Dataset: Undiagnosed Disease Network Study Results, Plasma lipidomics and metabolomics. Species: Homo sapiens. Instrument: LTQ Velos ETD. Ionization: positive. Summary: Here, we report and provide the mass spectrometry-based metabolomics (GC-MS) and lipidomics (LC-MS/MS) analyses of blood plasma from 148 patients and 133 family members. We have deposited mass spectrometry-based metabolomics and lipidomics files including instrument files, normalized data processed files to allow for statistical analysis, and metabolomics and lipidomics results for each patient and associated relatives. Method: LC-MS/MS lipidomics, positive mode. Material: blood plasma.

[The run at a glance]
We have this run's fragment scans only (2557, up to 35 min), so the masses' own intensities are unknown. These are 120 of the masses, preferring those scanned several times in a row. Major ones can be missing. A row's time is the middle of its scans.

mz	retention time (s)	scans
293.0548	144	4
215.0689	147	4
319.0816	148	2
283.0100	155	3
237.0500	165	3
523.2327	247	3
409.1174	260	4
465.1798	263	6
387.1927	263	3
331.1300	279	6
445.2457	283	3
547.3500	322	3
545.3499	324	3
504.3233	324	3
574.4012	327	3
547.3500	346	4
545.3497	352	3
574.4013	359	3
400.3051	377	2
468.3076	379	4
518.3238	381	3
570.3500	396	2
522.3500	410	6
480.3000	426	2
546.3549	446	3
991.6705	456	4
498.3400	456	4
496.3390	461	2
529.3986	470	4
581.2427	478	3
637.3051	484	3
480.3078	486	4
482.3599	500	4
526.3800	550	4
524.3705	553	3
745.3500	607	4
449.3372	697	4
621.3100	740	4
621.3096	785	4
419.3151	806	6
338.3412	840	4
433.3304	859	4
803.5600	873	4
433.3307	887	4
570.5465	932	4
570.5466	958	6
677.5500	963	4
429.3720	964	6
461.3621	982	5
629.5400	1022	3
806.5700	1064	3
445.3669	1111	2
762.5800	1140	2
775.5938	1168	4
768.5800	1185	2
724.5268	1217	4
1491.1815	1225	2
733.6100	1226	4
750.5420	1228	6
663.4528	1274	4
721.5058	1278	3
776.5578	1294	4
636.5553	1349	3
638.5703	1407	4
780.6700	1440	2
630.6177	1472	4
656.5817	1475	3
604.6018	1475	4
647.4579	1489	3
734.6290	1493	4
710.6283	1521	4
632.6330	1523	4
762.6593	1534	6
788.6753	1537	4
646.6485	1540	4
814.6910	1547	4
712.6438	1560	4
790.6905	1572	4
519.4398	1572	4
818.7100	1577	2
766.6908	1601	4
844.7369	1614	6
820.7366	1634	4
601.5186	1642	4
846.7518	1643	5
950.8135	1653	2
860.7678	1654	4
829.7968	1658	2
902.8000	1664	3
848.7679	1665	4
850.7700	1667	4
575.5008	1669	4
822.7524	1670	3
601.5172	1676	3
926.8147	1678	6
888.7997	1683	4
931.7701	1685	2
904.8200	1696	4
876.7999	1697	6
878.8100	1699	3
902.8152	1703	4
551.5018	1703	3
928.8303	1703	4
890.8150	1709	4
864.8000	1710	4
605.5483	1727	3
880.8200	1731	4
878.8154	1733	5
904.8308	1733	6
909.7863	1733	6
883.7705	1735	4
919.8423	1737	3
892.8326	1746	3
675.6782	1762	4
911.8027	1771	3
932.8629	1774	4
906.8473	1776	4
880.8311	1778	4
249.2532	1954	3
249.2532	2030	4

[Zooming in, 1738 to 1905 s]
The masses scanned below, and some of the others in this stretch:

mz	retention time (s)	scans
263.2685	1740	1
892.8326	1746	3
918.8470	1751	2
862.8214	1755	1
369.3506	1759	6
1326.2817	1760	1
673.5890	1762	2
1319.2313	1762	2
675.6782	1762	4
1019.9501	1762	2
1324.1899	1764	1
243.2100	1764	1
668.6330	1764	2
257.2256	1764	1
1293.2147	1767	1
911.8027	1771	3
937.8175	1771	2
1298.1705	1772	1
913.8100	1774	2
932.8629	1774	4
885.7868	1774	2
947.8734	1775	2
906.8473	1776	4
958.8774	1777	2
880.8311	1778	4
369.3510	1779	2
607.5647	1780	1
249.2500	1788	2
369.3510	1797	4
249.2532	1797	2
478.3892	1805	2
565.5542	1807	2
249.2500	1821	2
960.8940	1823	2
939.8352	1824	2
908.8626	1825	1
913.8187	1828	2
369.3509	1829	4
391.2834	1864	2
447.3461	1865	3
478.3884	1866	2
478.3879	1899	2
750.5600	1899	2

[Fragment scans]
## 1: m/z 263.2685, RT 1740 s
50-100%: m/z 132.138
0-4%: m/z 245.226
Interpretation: Ion formula probably C14H35N2O2+.
Peak formulas, by exact mass: 132.138: C7H18NO+ (C7H17NO lost)

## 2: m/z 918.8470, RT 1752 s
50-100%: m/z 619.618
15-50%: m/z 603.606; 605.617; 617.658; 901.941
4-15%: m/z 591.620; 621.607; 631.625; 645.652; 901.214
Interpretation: The ion is C58H112NO6+.

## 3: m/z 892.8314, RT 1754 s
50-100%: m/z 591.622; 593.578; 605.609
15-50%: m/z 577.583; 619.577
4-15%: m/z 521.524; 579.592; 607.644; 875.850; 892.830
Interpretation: Ion formula probably C56H110NO6+. A better scan would help confirm this.

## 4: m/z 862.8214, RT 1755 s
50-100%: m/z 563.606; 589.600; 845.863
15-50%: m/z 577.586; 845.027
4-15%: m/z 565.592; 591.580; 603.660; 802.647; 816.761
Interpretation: Ion formula probably C55H108NO5+. A better scan would help confirm this. Much of the strong signal is not assigned to this ion.

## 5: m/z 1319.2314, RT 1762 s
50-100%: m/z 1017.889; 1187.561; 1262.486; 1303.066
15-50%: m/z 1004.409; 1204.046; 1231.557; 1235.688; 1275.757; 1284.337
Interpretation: The ion is C90H160NO4+. This ion alone may not settle the call. Much of the strong signal is not assigned to this ion.

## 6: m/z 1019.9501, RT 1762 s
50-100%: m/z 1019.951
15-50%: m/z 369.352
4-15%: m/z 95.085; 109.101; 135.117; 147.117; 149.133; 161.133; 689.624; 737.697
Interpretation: Likely formula C72H122O2 ([M+H]+, ion C72H123O2+). A better scan would help confirm this.
Peak formulas, by exact mass: 95.085: C7H11+; 109.101: C8H13+; 135.117: C10H15+; 147.117: C11H15+; 149.133: C11H17+; 161.133: C12H17+; 369.352: C27H45+; 689.624: C48H81O2+; 737.697: C54H89+; 1019.951: C72H123O2+ precursor
Possible structures for C72H122O2 [M+H]+ (probability): CC(C)CCCC(C)C1CCC2C3CC=C4CC(CCCCCCCCC=CCCCCCCCC(=O)OC5CCC6(C)C(=CCC7C6CCC6(C)C(C(C)CCCC(C)C)CCC76)C5)CCC4(C)C3CCC12C, p=25%; not listed, p=75%

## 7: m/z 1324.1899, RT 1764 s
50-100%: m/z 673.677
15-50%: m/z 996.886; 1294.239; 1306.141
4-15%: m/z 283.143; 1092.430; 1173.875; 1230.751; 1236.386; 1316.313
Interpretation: The ion is C90H156NaO4+. This ion alone may not settle the call.

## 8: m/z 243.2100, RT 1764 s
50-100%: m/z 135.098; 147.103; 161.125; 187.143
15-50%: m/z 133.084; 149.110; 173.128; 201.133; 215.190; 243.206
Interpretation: The ion is C18H27+. A better scan would help confirm this. Much of the strong signal is not assigned to this ion.

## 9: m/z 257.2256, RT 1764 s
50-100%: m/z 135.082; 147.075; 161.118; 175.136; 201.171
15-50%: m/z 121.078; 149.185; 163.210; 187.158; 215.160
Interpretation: The ion is C19H29+. A better scan would help confirm this. Much of the strong signal is not assigned to this ion.

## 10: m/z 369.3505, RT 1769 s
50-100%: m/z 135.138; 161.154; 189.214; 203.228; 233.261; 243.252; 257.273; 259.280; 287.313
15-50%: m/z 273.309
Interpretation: The ion is C27H45+. A better scan would help confirm this. Much of the strong signal is not assigned to this ion.

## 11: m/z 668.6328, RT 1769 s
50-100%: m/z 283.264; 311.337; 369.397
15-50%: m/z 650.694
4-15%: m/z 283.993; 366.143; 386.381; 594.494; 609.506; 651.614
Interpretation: Ion formula probably C45H82NO2+.
Peak formulas, by exact mass: 283.264: C18H35O2+

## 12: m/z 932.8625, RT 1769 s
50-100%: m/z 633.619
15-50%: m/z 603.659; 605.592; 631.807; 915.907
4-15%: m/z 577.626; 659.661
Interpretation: Ion formula probably C59H114NO6+.

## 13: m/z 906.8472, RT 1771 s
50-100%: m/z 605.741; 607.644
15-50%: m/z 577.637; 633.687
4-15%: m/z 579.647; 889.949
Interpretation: Ion formula probably C57H112NO6+.

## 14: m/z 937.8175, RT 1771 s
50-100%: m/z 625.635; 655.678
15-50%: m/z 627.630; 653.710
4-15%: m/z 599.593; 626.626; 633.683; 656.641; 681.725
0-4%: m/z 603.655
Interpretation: The ion is C59H110NaO6+. A better scan would help confirm this.

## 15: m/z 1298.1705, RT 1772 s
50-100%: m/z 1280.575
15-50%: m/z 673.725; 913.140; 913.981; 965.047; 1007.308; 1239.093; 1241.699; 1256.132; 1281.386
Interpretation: Ion formula probably C90H153O4+. This ion alone may not settle the call.

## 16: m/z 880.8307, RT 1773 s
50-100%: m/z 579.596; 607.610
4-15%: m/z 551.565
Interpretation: Ion formula probably C55H110NO6+. A better scan would help confirm this.

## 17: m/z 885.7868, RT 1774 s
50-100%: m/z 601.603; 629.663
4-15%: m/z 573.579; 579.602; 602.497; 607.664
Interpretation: The ion is C55H106NaO6+. A better scan would help confirm this.

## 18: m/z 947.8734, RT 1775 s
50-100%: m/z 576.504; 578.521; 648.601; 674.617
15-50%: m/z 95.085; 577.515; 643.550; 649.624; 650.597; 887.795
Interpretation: Ion formula probably C59H115N2O6+. A better scan would help confirm this.
Peak formulas, by exact mass: 95.085: C7H11+; 577.515: C32H69N2O6+; 649.624: C41H81N2O3+; 887.795: C56H105NO6+•

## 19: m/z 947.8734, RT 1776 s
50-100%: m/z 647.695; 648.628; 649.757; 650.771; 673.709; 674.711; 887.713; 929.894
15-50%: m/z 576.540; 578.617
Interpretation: Ion formula probably C59H115N2O6+. A better scan would help confirm this.

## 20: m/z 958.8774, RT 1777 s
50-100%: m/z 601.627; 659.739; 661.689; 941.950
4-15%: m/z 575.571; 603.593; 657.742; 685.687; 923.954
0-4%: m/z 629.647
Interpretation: The ion is C61H116NO6+. A better scan would help confirm this.

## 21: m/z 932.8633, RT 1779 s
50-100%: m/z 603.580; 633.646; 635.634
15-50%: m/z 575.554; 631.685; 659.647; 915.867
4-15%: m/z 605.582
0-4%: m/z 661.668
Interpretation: Ion formula probably C59H114NO6+.

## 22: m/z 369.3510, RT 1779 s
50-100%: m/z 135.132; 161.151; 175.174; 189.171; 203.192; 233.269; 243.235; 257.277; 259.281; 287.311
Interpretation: Ion formula probably C27H45+. A better scan would help confirm this. Much of the strong signal is not assigned to this ion.

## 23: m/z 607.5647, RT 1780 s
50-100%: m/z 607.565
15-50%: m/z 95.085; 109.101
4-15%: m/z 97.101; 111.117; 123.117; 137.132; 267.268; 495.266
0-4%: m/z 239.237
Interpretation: The ion is C39H75O4+. Likely class: Glycerolipids.
Peak formulas, by exact mass: 95.085: C7H11+; 97.101: C7H13+; 109.101: C8H13+; 111.117: C8H15+; 123.117: C9H15+; 137.132: C10H17+; 239.237: C16H31O+; 267.268: C18H35O+; 607.565: C39H75O4+ precursor

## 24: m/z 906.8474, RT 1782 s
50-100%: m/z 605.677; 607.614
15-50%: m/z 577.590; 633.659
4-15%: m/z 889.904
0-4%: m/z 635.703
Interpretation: Ion formula probably C57H112NO6+.

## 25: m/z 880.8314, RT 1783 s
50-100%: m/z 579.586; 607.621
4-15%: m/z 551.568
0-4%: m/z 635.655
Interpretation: The ion is C55H110NO6+. A better scan would help confirm this. Much of the strong signal is not assigned to this ion.

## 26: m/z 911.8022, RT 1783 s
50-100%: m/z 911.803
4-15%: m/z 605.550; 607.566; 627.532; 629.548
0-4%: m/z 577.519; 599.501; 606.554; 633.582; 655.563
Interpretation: Likely formula C57H108O6 ([M+Na]+, ion C57H108NaO6+).
Peak formulas, by exact mass: 577.519: C37H69O4+; 599.501: C37H68NaO4+; 605.550: C39H73O4+; 607.566: C39H75O4+; 627.532: C39H72NaO4+; 633.582: C41H77O4+; 655.563: C41H76NaO4+; 911.803: C57H108NaO6+ precursor

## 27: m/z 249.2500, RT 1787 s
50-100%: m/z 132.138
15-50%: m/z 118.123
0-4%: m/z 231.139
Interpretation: No confident formula. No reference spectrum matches.

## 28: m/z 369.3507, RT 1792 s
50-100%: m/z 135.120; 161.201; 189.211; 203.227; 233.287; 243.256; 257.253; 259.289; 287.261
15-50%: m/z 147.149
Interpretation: Ion formula probably C27H45+. A better scan would help confirm this. Much of the strong signal is not assigned to this ion.

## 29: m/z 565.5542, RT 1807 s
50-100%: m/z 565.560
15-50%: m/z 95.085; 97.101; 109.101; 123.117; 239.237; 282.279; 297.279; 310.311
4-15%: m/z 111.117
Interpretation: Candidate ion formulas, none certain: C37H73O3+ 0.75. The first would be C37H72O3 as [M+H]+. Assuming C37H73O3+: fragments: 297.279 C19H37O2+, 239.237 C16H31O+, 123.117 C9H15+, 111.117 C8H15+, 109.101 C8H13+, 97.101 C7H13+, 95.085 C7H11+. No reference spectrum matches.

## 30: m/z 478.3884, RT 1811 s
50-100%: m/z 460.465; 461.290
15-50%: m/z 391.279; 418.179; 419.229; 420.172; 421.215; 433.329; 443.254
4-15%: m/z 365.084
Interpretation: Ion formula probably C29H52NO4+.

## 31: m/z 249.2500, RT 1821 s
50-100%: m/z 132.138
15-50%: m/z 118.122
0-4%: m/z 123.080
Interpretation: No confident formula. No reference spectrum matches.

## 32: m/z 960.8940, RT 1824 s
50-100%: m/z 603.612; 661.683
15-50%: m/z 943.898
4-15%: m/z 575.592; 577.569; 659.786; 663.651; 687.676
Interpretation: Ion formula probably C61H118NO6+.
Peak formulas, by exact mass: 661.683: C45H89O2+

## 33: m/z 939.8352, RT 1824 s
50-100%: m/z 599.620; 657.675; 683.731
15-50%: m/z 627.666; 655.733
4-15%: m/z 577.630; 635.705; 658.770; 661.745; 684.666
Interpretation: The ion is C59H112NaO6+. A better scan would help confirm this.

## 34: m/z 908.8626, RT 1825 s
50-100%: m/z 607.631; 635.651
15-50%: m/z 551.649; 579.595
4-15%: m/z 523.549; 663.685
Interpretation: Ion formula probably C57H114NO6+.

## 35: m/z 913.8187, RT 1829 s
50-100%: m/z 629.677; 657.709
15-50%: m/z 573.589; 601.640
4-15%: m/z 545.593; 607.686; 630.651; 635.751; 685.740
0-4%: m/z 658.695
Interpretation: Ion formula probably C57H110NaO6+. A better scan would help confirm this.

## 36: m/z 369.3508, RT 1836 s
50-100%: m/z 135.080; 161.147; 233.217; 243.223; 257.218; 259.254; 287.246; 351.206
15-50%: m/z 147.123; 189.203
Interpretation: Ion formula probably C27H45+. A better scan would help confirm this. Much of the strong signal is not assigned to this ion.

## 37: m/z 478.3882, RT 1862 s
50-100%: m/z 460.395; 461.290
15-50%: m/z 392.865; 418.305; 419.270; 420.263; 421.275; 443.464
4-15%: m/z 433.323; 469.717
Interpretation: Ion formula probably C29H52NO4+. A better scan would help confirm this.

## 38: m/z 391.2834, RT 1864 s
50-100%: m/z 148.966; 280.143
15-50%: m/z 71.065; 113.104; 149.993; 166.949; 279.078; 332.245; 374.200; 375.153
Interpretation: The ion is C24H39O4+. A better scan would help confirm this. Much of the strong signal is not assigned to this ion.

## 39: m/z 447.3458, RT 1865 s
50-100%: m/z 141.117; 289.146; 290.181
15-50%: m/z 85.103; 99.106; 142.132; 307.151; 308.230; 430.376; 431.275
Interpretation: Ion formula probably C28H47O4+. Much of the strong signal is not assigned to this ion.

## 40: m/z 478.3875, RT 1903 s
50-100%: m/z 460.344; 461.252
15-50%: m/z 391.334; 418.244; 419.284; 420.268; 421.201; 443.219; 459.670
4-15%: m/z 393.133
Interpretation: Ion formula probably C29H52NO4+. A better scan would help confirm this.

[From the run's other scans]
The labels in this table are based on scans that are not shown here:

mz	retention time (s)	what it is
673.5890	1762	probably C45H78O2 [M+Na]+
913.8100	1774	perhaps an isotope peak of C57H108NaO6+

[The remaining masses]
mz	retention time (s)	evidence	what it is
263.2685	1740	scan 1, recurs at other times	tentatively C14H35N2O2+ (perhaps background, or a peak's tail)
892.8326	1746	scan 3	tentatively C56H110NO6+
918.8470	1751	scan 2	probably C58H112NO6+
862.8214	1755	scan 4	tentatively C55H108NO5+ (the spectrum may be mixed)
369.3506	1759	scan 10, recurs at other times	probably C27H45+ (the spectrum may be mixed) (perhaps background, or a peak's tail)
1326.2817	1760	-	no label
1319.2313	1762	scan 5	probably C90H160NO4+ (the spectrum may be mixed)
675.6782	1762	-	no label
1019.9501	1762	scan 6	probably C72H122O2 [M+H]+
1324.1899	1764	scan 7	probably C90H156NaO4+
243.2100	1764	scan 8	probably C18H27+ (the spectrum may be mixed)
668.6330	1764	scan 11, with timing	probably [M+NH4]+ of the molecule that gives 673.5890 (C45H78O2)
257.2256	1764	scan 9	probably C19H29+ (the spectrum may be mixed)
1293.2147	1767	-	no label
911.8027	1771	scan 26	probably C57H108O6 [M+Na]+
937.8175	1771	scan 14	probably C59H110NaO6+
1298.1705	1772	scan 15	tentatively C90H153O4+
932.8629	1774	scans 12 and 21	tentatively C59H114NO6+
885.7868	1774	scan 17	probably C55H106NaO6+
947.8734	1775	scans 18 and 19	tentatively C59H115N2O6+
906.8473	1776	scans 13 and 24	tentatively C57H112NO6+
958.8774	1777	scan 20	probably C61H116NO6+
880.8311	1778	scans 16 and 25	tentatively C55H110NO6+
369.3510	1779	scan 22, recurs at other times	tentatively C27H45+ (the spectrum may be mixed) (perhaps background, or a peak's tail)
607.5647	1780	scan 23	C39H75O4+
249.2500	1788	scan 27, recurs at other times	no label (perhaps background, or a peak's tail)
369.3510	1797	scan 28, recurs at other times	tentatively C27H45+ (the spectrum may be mixed) (perhaps background, or a peak's tail)
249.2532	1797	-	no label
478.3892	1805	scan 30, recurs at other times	tentatively C29H52NO4+ (perhaps background, or a peak's tail)
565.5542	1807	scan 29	no label
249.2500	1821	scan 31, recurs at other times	no label (perhaps background, or a peak's tail)
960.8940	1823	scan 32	tentatively C61H118NO6+
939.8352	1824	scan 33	probably C59H112NaO6+
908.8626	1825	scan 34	tentatively C57H114NO6+
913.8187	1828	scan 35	tentatively C57H110NaO6+
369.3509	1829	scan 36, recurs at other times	tentatively C27H45+ (the spectrum may be mixed) (perhaps background, or a peak's tail)
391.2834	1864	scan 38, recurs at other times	probably C24H39O4+ (the spectrum may be mixed) (perhaps background, or a peak's tail)
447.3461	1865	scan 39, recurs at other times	tentatively C28H47O4+ (the spectrum may be mixed) (perhaps background, or a peak's tail)
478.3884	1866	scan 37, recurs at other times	tentatively C29H52NO4+ (perhaps background, or a peak's tail)
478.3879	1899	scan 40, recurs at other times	tentatively C29H52NO4+ (perhaps background, or a peak's tail)
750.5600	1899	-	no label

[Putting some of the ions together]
- At 1762 s, 2 masses probably come from one molecule, C45H78O2: 673.5890 [M+Na]+ and 668.6330 [M+NH4]+.